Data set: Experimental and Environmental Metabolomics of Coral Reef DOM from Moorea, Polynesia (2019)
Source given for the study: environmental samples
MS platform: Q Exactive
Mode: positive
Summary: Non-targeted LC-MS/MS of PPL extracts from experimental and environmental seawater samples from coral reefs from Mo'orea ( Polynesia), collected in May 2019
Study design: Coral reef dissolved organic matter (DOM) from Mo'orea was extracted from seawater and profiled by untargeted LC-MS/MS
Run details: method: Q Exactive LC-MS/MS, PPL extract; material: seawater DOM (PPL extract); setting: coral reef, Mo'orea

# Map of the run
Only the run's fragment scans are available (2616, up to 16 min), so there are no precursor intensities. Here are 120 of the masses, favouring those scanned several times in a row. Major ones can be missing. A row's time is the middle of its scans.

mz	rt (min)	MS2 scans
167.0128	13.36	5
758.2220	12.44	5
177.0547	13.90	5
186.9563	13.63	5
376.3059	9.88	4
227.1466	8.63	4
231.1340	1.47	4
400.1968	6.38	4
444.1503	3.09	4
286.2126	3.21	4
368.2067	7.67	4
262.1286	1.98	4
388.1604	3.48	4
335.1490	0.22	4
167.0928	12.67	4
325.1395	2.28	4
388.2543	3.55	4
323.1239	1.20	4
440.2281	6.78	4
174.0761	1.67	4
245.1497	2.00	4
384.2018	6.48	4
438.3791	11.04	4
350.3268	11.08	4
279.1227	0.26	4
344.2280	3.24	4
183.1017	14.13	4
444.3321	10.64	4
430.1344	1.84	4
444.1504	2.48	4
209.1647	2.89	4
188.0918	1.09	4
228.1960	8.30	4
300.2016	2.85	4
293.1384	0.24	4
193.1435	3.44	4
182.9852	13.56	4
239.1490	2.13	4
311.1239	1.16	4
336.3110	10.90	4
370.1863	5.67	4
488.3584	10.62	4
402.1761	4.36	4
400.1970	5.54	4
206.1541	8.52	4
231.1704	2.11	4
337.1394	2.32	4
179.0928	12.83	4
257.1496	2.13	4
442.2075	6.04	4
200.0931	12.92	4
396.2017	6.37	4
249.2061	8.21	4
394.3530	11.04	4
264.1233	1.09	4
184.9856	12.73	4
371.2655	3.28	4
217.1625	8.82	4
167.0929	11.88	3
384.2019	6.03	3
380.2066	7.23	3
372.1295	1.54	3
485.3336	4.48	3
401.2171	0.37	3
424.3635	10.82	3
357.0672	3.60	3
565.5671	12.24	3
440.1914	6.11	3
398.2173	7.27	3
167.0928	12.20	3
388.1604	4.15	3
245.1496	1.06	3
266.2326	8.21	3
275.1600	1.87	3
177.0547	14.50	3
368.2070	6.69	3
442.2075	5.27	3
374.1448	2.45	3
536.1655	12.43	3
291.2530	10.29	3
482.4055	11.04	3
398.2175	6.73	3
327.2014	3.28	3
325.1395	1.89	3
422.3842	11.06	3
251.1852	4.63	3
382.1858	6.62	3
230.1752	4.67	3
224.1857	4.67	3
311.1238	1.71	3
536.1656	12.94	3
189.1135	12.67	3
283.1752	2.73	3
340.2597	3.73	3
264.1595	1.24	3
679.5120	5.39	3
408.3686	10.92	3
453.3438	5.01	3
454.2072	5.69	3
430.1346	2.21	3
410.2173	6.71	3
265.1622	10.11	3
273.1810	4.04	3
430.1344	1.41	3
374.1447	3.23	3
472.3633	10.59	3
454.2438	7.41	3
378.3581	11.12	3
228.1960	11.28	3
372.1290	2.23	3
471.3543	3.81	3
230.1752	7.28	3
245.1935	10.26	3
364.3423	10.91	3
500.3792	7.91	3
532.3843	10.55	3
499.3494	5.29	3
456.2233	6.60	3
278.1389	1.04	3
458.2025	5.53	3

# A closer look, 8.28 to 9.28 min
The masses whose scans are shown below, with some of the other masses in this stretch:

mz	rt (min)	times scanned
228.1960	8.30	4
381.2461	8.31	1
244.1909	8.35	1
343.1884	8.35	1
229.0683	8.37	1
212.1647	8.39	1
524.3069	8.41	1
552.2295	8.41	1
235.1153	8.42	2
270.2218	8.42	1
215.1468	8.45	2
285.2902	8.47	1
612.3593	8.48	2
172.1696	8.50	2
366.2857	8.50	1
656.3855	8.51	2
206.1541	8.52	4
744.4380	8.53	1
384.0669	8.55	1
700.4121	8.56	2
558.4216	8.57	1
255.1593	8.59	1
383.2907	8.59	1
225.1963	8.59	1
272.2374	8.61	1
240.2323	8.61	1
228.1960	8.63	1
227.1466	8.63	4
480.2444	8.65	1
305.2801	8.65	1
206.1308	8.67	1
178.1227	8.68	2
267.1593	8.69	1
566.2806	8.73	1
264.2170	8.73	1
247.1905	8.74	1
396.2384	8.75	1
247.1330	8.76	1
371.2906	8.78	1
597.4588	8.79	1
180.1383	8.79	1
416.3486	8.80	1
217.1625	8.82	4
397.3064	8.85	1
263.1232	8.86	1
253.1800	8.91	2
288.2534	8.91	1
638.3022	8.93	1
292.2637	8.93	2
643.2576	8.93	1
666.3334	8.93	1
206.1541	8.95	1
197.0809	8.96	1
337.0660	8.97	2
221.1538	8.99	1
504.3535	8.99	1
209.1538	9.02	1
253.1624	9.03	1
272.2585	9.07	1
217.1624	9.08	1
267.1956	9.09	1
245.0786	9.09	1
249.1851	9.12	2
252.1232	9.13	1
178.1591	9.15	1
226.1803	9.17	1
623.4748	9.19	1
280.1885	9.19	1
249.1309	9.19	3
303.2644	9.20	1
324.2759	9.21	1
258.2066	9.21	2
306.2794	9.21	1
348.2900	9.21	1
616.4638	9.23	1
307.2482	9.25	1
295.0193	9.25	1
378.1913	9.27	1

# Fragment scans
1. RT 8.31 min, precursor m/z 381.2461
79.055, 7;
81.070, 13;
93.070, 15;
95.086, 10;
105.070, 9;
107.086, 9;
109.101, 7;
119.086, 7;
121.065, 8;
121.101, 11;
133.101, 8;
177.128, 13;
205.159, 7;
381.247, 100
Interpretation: Ranked ion formulas (unconfirmed): C22H37O3S+, score 0.55. Assuming C22H37O3S+: fragments: 205.159 C14H21O+, 177.128 C12H17O+, 133.101 C10H13+, 121.101 C9H13+, 121.065 C8H9O+, 119.086 C9H11+, 109.101 C8H13+, 107.086 C8H11+, 105.070 C8H9+, 95.086 C7H11+, 93.070 C7H9+, 81.070 C6H9+, 79.055 C6H7+.

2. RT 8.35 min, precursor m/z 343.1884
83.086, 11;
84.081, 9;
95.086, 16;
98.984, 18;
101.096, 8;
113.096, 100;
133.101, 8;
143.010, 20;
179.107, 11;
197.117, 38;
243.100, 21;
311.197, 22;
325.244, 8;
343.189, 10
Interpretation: Ion formula probably C14H32O7P+. Confidence 0.75.
Annotated peaks: 343.189 C14H32O7P+ (precursor) | 243.100 C8H20O6P+ (C6H12O lost) | 197.117 C11H17O3+ | 179.107 C11H15O2+ | 143.010 C2H8O5P+ | 133.101 C10H13+ | 113.096 C7H13O+ | 101.096 C6H13O+ | 98.984 H4O4P+ | 95.086 C7H11+ | 83.086 C6H11+

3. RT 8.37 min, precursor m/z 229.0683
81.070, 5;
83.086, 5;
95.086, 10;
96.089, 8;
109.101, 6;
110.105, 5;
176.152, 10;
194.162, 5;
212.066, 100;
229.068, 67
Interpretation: Ion formula probably C14H13OS+. Confidence 0.65.
Annotated peaks: 229.068 C14H13OS+ (precursor) | 212.066 C14H12S+• | 81.070 C6H9+ (C8H4OS lost)

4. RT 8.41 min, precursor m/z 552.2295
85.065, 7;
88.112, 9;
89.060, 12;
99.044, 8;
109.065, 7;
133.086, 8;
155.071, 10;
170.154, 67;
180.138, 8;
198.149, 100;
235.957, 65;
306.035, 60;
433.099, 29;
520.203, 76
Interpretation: Ion formula probably C24H34N5O10+. The call may need more than this one scan. Confidence 0.63.
Annotated peaks: 520.203 C23H30N5O9+ (CH4O lost) | 306.035 C12H8N3O7+ | 198.149 C11H20NO2+ | 180.138 C11H18NO+ | 170.154 C10H20NO+ | 155.071 C8H11O3+ | 133.086 C6H13O3+ | 109.065 C7H9O+ | 99.044 C5H7O2+ | 89.060 C4H9O2+ | 88.112 C5H14N+ | 85.065 C5H9O+

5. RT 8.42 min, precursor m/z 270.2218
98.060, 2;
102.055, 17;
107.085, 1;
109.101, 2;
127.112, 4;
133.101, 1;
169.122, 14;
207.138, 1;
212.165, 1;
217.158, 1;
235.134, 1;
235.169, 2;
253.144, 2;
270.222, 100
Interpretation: Fragments with one fitting formula: 133.101 C10H13+, 109.101 C8H13+.

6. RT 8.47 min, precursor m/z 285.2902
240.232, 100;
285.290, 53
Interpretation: Likely N-[3-(Dimethylamino)propyl]dodecanamide, CCCCCCCCCCCC(=O)NCCCN(C)C or a close isomer (C17H36N2O, [M+H]+). Confidence 0.87. Class: Fatty Acyls.
Annotated peaks: 285.290 C17H37N2O+ (precursor) | 240.232 C15H30NO+ (C2H7N lost)

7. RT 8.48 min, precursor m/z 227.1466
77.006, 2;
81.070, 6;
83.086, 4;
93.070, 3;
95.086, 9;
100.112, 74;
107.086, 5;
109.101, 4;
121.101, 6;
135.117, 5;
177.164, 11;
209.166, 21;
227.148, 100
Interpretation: Ion formula C13H23OS+; adduct and structure open. A better scan would help confirm this.

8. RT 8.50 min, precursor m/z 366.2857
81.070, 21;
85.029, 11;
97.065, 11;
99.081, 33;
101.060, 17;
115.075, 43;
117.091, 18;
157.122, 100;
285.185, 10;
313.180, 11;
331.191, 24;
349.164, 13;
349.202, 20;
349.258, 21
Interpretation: Neutral losses: NH3 to 349.258. Ranked ion formulas (unconfirmed): C18H40NO6+, score 0.60. The first would be C18H36O6 as [M+NH4]+. Assuming C18H40NO6+: fragments: 349.258 C18H37O6+, 157.122 C9H17O2+, 117.091 C6H13O2+, 115.075 C6H11O2+, 101.060 C5H9O2+, 99.081 C6H11O+, 97.065 C6H9O+, 85.029 C4H5O2+, 81.070 C6H9+.

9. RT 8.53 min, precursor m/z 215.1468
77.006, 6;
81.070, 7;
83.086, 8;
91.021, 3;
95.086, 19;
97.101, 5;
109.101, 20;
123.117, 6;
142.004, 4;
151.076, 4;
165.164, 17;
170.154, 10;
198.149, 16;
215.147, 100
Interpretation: C12H23OS+; most likely C12H22OS as [M+H]+. No structure assigned. Confidence 0.85.
Annotated peaks: 215.147 C12H23OS+ (precursor) | 165.164 C12H21+ (H2OS lost) | 123.117 C9H15+ (C3H8OS lost) | 109.101 C8H13+ (C4H10OS lost) | 97.101 C7H13+ (C5H10OS lost) | 95.086 C7H11+ (C5H12OS lost) | 91.021 C3H7OS+ (C9H16 lost) | 83.086 C6H11+ (C6H12OS lost) | 81.070 C6H9+ (C6H14OS lost) | 77.006 C2H5OS+ (C10H18 lost)

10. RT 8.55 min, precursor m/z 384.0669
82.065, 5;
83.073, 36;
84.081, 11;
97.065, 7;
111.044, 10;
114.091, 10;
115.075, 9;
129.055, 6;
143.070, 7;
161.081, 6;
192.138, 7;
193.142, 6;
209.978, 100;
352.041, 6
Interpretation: Ranked ion formulas (unconfirmed): C10H20NNaO11P+, score 0.65; C17H19ClNO5S+, score 0.20. The first would be C10H20NO11P as [M+Na]+. Assuming C10H20NNaO11P+: assigned ions: 352.041 C9H16NNaO10P+, 209.978 C2H6NNaO7P+, 161.081 C7H13O4+, 143.070 C7H11O3+, 129.055 C6H9O3+, 115.075 C6H11O2+, 114.091 C6H12NO+, 111.044 C6H7O2+, 97.065 C6H9O+, 84.081 C5H10N+, 82.065 C5H8N+.

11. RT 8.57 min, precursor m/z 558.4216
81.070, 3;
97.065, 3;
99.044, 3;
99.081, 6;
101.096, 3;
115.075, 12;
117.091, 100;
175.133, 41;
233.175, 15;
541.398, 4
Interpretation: [M+NH4]+ of C27H56O10; best candidate, uncertain: PPG (9), CC(O)COC(C)COC(C)COC(C)COC(C)COC(C)COC(C)COC(C)COC(C)CO. Confidence 0.65. Class: Organooxygen compounds.
Annotated peaks: 233.175 C12H25O4+ | 175.133 C9H19O3+ | 117.091 C6H13O2+ | 115.075 C6H11O2+ | 99.081 C6H11O+
Possible structures for C27H56O10 [M+NH4]+ (probability): PPG (9), CC(O)COC(C)COC(C)COC(C)COC(C)COC(C)COC(C)COC(C)COC(C)CO: 0.65 | none of these: 0.35

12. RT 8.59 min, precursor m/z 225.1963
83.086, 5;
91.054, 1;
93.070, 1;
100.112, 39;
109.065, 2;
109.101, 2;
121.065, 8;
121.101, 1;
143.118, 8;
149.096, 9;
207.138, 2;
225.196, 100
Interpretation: Likely Dicyclohexylurea, O=C(NC1CCCCC1)NC1CCCCC1 or a close isomer (C13H24N2O, [M+H]+). Confidence 0.78.
Annotated peaks: 225.196 C13H25N2O+ (precursor) | 143.118 C7H15N2O+ (C6H10 lost) | 121.065 C8H9O+ | 109.101 C8H13+ (C5H12N2O lost) | 109.065 C7H9O+ (C6H16N2 lost) | 100.112 C6H14N+ (C7H11NO lost) | 83.086 C6H11+ (C7H14N2O lost)
Possible structures for C13H24N2O [M+H]+ (probability): Dicyclohexylurea, O=C(NC1CCCCC1)NC1CCCCC1: 0.50 | none of these: 0.50

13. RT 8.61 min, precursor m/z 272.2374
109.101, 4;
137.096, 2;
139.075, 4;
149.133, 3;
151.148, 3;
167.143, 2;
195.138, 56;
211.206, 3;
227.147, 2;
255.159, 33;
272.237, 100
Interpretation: Fragments with one fitting formula: 151.148 C11H19+, 149.133 C11H17+, 109.101 C8H13+.

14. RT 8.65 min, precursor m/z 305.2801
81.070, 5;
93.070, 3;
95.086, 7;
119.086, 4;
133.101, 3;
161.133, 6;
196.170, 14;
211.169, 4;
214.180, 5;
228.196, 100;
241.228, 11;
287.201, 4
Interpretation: Fragments with one fitting formula: 95.086 C7H11+. Ranked ion formulas (unconfirmed): C16H37N2O3+, score 0.20.

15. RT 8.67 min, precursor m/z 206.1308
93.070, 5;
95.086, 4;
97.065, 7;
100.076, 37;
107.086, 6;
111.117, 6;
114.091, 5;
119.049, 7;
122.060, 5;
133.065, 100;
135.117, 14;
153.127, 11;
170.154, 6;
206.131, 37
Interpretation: Fragments with one fitting formula: 170.154 C10H20NO+, 153.127 C10H17O+, 135.117 C10H15+, 111.117 C8H15+, 107.086 C8H11+, 100.076 C5H10NO+, 97.065 C6H9O+.

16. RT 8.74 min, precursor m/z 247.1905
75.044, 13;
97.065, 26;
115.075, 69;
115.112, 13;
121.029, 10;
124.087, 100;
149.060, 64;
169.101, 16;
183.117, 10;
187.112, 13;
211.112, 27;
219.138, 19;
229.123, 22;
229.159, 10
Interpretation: Ion formula C13H27O4+; adduct and structure open. This ion alone may not settle the call.

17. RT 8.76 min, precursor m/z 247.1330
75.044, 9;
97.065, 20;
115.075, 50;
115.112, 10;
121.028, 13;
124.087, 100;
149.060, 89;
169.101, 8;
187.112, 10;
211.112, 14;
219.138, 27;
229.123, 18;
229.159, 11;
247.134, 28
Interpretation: Ion formula C15H19O3+; adduct and structure open. Confidence 1.00.
Annotated peaks: 247.134 C15H19O3+ (precursor) | 229.123 C15H17O2+ (H2O lost) | 219.138 C14H19O2+ (CO lost) | 211.112 C15H15O+ (2 H2O lost) | 187.112 C13H15O+ (C2H4O2 lost) | 169.101 C13H13+ (C2H6O3 lost) | 149.060 C9H9O2+ (C6H10O lost) | 121.028 C7H5O2+ (C8H14O lost) | 115.112 C7H15O+ (C8H4O2 lost) | 115.075 C6H11O2+ (C9H8O lost) | 97.065 C6H9O+ (C9H10O2 lost) | 75.044 C3H7O2+ (C12H12O lost)

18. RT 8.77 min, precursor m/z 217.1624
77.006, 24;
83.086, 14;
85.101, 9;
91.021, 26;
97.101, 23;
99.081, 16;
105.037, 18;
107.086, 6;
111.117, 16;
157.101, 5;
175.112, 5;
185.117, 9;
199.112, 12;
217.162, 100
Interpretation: C12H25OS+; most likely C12H24OS as [M+H]+. No structure assigned. A better scan would help confirm this. Confidence 0.85.
Annotated peaks: 217.162 C12H25OS+ (precursor) | 111.117 C8H15+ (C4H10OS lost) | 107.086 C8H11+ | 105.037 C4H9OS+ (C8H16 lost) | 99.081 C6H11O+ (C6H14S lost) | 97.101 C7H13+ (C5H12OS lost) | 91.021 C3H7OS+ (C9H18 lost) | 85.101 C6H13+ (C6H12OS lost) | 83.086 C6H11+ (C6H14OS lost) | 77.006 C2H5OS+ (C10H20 lost)

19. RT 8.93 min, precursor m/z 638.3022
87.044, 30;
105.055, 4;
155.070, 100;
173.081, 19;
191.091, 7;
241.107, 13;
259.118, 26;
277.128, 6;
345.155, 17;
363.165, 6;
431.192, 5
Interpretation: Likely CC(O)CC(=O)OC(C)CC(=O)OC(C)CC(=O)OC(C)CC(=O)OC(C)CC(=O)OC(C)CC(=O)OC(C)CC(=O)O (C28H44O15, [M+NH4]+). Confidence 0.75. Class: Carboxylic acids and derivatives.
Annotated peaks: 431.192 C20H31O10+ | 363.165 C16H27O9+ | 345.155 C16H25O8+ | 277.128 C12H21O7+ | 259.118 C12H19O6+ | 241.107 C12H17O5+ | 191.091 C8H15O5+ | 173.081 C8H13O4+ | 155.070 C8H11O3+ | 105.055 C4H9O3+ | 87.044 C4H7O2+
Possible structures for C28H44O15 [M+NH4]+ (probability): CC(O)CC(=O)OC(C)CC(=O)OC(C)CC(=O)OC(C)CC(=O)OC(C)CC(=O)OC(C)CC(=O)OC(C)CC(=O)O: 0.75 | none of these: 0.25

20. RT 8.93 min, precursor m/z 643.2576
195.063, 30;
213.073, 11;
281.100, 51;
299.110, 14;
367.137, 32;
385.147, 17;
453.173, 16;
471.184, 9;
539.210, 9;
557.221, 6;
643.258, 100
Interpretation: Comes out with scan 19, and the two masses fit one molecule, C28H44O15, as [M+NH4]+ there and [M+Na]+ here. Likely CC(O)CC(=O)OC(C)CC(=O)OC(C)CC(=O)OC(C)CC(=O)OC(C)CC(=O)OC(C)CC(=O)OC(C)CC(=O)O (C28H44O15, [M+Na]+). Confidence 0.80. Class: Carboxylic acids and derivatives.
Annotated peaks: 643.258 C28H44NaO15+ (precursor) | 557.221 C24H38NaO13+ (C4H6O2 lost) | 539.210 C24H36NaO12+ (C4H8O3 lost) | 471.184 C20H32NaO11+ (C8H12O4 lost) | 453.173 C20H30NaO10+ (C8H14O5 lost) | 385.147 C16H26NaO9+ | 367.137 C16H24NaO8+ | 299.110 C12H20NaO7+ | 281.100 C12H18NaO6+ | 213.073 C8H14NaO5+ | 195.063 C8H12NaO4+
Possible structures for C28H44O15 [M+Na]+ (probability): CC(O)CC(=O)OC(C)CC(=O)OC(C)CC(=O)OC(C)CC(=O)OC(C)CC(=O)OC(C)CC(=O)OC(C)CC(=O)O: 0.80 | none of these: 0.20

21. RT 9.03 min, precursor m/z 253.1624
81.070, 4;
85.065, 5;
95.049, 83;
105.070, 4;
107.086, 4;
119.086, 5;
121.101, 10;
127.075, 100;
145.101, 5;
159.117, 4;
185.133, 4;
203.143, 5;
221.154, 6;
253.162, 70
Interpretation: Fragments with one fitting formula: 121.101 C9H13+, 119.086 C9H11+, 95.049 C6H7O+, 85.065 C5H9O+.

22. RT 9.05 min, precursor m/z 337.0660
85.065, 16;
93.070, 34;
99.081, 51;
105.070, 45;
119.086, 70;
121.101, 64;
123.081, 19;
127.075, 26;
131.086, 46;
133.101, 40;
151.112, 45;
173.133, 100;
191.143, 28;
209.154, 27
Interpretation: Fragments with one fitting formula: 133.101 C10H13+, 131.086 C10H11+, 127.075 C7H11O2+, 123.081 C8H11O+, 121.101 C9H13+, 119.086 C9H11+, 105.070 C8H9+, 99.081 C6H11O+, 93.070 C7H9+, 85.065 C5H9O+.

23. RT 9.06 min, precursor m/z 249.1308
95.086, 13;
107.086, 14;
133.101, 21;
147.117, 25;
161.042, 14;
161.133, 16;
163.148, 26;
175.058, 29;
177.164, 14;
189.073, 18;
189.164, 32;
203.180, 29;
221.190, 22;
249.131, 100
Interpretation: Ion formula probably C15H21OS+. A better scan would help confirm this. Confidence 0.90.
Annotated peaks: 249.131 C15H21OS+ (precursor) | 189.164 C14H21+ (COS lost) | 189.073 C12H13S+ (C3H8O lost) | 177.164 C13H21+ (C2OS lost) | 175.058 C11H11S+ (C4H10O lost) | 163.148 C12H19+ (C3H2OS lost) | 161.133 C12H17+ (C3H4OS lost) | 161.042 C10H9S+ (C5H12O lost) | 147.117 C11H15+ (C4H6OS lost) | 133.101 C10H13+ (C5H8OS lost) | 107.086 C8H11+ (C7H10OS lost) | 95.086 C7H11+ (C8H10OS lost)

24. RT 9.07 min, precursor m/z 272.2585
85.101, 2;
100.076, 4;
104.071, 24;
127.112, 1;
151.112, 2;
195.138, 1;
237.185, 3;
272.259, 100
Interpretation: Likely 2-(Dodecyldimethylammonio)acetate, CCCCCCCCCCCC[N+](C)(C)CC(=O)[O-] or a close isomer (C16H33NO2, [M+H]+). Confidence 0.75. Class: Carboxylic acids and derivatives.
Annotated peaks: 272.259 C16H34NO2+ (precursor) | 127.112 C8H15O+ (C8H19NO lost) | 104.071 C4H10NO2+ (C12H24 lost) | 100.076 C5H10NO+ (C11H24O lost) | 85.101 C6H13+ (C10H21NO2 lost)

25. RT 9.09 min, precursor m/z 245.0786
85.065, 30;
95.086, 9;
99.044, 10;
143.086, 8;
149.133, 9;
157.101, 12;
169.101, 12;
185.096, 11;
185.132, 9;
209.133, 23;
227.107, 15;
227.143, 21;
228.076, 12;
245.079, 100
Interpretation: Ion formula probably C12H14NaO4+. A better scan would help confirm this. Confidence 0.84.
Annotated peaks: 245.079 C12H14NaO4+ (precursor) | 228.076 C12H13NaO3+• | 143.086 C11H11+ (CH3NaO4 lost) | 99.044 C5H7O2+ (C7H7NaO2 lost) | 95.086 C7H11+ (C5H3NaO4 lost) | 85.065 C5H9O+ (C7H5NaO3 lost)

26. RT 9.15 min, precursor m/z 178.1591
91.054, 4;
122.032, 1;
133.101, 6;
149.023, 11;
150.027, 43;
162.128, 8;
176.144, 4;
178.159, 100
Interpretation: Ion formula C12H20N+; adduct and structure open.

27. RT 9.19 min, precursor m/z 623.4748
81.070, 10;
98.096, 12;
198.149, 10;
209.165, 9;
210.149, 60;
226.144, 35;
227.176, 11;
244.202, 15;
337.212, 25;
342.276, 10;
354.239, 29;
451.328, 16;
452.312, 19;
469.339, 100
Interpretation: Fragments with one fitting formula: 98.096 C6H12N+, 81.070 C6H9+. Ranked ion formulas (unconfirmed): C34H63N4O6+, score 0.12.

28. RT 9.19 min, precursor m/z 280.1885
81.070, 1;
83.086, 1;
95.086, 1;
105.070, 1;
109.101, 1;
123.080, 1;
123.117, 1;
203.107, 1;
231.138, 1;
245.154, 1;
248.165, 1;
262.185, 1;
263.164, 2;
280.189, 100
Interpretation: Ion formula C14H27NNaO3+; adduct and structure open. This ion alone may not settle the call. Confidence 0.98.
Annotated peaks: 280.189 C14H27NNaO3+ (precursor) | 123.117 C9H15+ (C5H12NNaO3 lost) | 123.080 C8H11O+ | 109.101 C8H13+ (C6H14NNaO3 lost) | 105.070 C8H9+ | 95.086 C7H11+ (C7H16NNaO3 lost) | 83.086 C6H11+ (C8H16NNaO3 lost) | 81.070 C6H9+ (C8H18NNaO3 lost)

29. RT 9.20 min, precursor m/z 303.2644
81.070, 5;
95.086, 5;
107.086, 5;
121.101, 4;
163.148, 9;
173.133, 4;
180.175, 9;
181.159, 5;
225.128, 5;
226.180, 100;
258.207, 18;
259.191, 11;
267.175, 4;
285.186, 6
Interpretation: Ion formula probably C16H35N2O3+. Confidence 0.60.
Annotated peaks: 258.207 C14H28NO3+ (C2H7N lost) | 226.180 C13H24NO2+ | 163.148 C12H19+ | 121.101 C9H13+ | 107.086 C8H11+ | 95.086 C7H11+ | 81.070 C6H9+

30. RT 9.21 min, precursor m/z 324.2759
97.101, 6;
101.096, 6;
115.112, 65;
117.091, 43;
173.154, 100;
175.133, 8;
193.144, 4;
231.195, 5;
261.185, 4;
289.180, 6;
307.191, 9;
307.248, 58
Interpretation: Fragments with one fitting formula: 117.091 C6H13O2+, 115.112 C7H15O+, 101.096 C6H13O+, 97.101 C7H13+.

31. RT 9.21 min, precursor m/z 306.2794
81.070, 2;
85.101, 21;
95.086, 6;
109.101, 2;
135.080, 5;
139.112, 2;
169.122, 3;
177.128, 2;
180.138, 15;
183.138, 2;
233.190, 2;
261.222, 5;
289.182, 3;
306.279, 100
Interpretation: C20H36NO+; most likely C20H35NO as [M+H]+. No structure assigned. Confidence 0.73.
Annotated peaks: 306.279 C20H36NO+ (precursor) | 261.222 C18H29O+ (C2H7N lost) | 233.190 C16H25O+ (C4H11N lost) | 180.138 C11H18NO+ (C9H18 lost) | 177.128 C12H17O+ (C8H19N lost) | 139.112 C9H15O+ (C11H21N lost) | 135.080 C9H11O+ (C11H25N lost) | 109.101 C8H13+ (C12H23NO lost) | 95.086 C7H11+ | 85.101 C6H13+ | 81.070 C6H9+

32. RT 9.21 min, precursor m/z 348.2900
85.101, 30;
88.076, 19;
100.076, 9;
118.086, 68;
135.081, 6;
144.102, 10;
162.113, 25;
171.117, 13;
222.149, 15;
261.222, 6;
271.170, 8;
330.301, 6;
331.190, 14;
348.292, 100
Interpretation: Ion formula probably C22H38NO2+. Confidence 0.79.
Annotated peaks: 348.292 C22H38NO2+ (precursor) | 261.222 C18H29O+ (C4H9NO lost) | 222.149 C13H20NO2+ (C9H18 lost) | 171.117 C13H15+ | 144.102 C7H14NO2+ | 135.081 C9H11O+ | 118.086 C5H12NO2+ | 100.076 C5H10NO+ | 88.076 C4H10NO+ | 85.101 C6H13+

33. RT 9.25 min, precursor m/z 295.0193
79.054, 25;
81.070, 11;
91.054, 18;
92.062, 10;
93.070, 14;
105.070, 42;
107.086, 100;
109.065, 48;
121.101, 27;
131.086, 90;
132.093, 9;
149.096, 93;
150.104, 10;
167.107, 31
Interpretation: Fragments with one fitting formula: 93.070 C7H9+, 91.054 C7H7+, 81.070 C6H9+, 79.054 C6H7+.

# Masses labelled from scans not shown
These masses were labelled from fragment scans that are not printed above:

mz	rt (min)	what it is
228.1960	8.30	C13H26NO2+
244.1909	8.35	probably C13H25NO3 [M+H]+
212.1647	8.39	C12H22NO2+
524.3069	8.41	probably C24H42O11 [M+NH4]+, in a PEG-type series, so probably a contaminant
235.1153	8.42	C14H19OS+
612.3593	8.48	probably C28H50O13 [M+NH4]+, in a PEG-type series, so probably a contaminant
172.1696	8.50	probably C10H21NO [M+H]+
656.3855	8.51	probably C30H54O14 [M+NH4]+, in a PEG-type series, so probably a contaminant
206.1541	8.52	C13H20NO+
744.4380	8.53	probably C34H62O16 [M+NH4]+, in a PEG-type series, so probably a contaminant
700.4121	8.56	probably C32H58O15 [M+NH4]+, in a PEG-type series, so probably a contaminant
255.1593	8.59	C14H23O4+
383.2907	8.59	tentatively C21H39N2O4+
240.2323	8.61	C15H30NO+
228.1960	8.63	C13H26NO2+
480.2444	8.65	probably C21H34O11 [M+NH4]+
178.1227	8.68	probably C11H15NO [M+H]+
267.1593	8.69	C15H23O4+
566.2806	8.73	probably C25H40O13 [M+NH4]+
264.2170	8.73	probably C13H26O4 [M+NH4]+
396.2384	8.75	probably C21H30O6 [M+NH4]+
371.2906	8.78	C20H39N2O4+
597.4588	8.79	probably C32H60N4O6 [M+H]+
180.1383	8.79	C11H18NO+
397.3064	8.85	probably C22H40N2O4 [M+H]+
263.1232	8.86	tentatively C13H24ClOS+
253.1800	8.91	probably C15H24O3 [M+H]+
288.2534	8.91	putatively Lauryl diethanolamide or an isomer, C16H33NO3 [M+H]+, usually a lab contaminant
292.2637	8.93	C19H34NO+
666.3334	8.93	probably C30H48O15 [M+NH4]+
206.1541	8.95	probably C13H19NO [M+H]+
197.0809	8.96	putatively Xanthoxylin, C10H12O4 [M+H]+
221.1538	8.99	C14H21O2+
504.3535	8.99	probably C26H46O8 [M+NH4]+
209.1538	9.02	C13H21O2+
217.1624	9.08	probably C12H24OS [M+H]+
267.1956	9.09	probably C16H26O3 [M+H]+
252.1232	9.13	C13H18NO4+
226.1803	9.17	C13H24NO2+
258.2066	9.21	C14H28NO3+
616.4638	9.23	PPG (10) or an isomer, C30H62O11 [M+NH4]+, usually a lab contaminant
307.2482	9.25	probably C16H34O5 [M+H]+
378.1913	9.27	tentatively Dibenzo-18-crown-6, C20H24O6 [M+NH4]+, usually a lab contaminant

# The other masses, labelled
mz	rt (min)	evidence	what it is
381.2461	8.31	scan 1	not assigned
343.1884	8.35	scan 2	tentatively C14H32O7P+
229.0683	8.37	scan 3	tentatively C14H13OS+
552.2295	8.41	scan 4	tentatively C24H34N5O10+
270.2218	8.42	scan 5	not assigned
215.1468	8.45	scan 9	probably C12H22OS [M+H]+
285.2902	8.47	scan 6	likely N-[3-(Dimethylamino)propyl]dodecanamide or an isomer, C17H36N2O [M+H]+, usually a lab contaminant
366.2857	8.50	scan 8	not assigned
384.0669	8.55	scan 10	not assigned
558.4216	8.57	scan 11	tentatively PPG (9), C27H56O10 [M+NH4]+, usually a lab contaminant
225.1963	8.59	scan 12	likely Dicyclohexylurea or an isomer, C13H24N2O [M+H]+, usually a lab contaminant
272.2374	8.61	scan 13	not assigned
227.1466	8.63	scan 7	probably C13H23OS+
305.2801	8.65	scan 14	not assigned
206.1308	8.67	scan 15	not assigned
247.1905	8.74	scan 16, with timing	probably [M+H]+ of the molecule that gives 264.2170 (C13H26O4)
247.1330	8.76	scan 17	C15H19O3+
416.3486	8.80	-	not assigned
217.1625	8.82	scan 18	probably C12H24OS [M+H]+
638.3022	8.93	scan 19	likely CC(O)CC(=O)OC(C)CC(=O)OC(C)CC(=O)OC(C)CC(=O)OC(C)CC(=O)OC(C)CC(=O)OC(C)CC(=O)O, C28H44O15 [M+NH4]+, usually a lab contaminant
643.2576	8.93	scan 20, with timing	probably [M+Na]+ of the molecule that gives 638.3022 (C28H44O15), usually a lab contaminant
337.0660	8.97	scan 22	not assigned
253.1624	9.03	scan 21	not assigned
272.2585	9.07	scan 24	likely 2-(Dodecyldimethylammonio)acetate or an isomer, C16H33NO2 [M+H]+, usually a lab contaminant
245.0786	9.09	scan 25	tentatively C12H14NaO4+
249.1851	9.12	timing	probably [M+H-H2O]+ of the molecule that gives 267.1956 (C16H26O3)
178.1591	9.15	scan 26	probably C12H20N+
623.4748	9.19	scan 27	not assigned
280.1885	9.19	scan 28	probably C14H27NNaO3+
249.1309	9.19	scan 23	tentatively C15H21OS+
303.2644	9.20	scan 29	tentatively C16H35N2O3+
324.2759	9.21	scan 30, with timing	probably [M+NH4]+ of the molecule that gives 307.2482 (C16H34O5)
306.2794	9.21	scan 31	probably C20H35NO [M+H]+
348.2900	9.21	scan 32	tentatively C22H38NO2+
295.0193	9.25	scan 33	not assigned

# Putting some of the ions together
- At 8.73 min, 2 masses probably come from one molecule, C13H26O4: 264.2170 [M+NH4]+ and 247.1905 [M+H]+.
- At 8.93 min, 2 masses probably come from one molecule, likely CC(O)CC(=O)OC(C)CC(=O)OC(C)CC(=O)OC(C)CC(=O)OC(C)CC(=O)OC(C)CC(=O)OC(C)CC(=O)O (C28H44O15), usually a lab contaminant: 638.3022 [M+NH4]+ and 643.2576 [M+Na]+.
- At 9.09 min, 2 masses probably come from one molecule, C16H26O3: 267.1956 [M+H]+ and 249.1851 [M+H-H2O]+.
- At 9.25 min, 2 masses probably come from one molecule, C16H34O5: 307.2482 [M+H]+ and 324.2759 [M+NH4]+.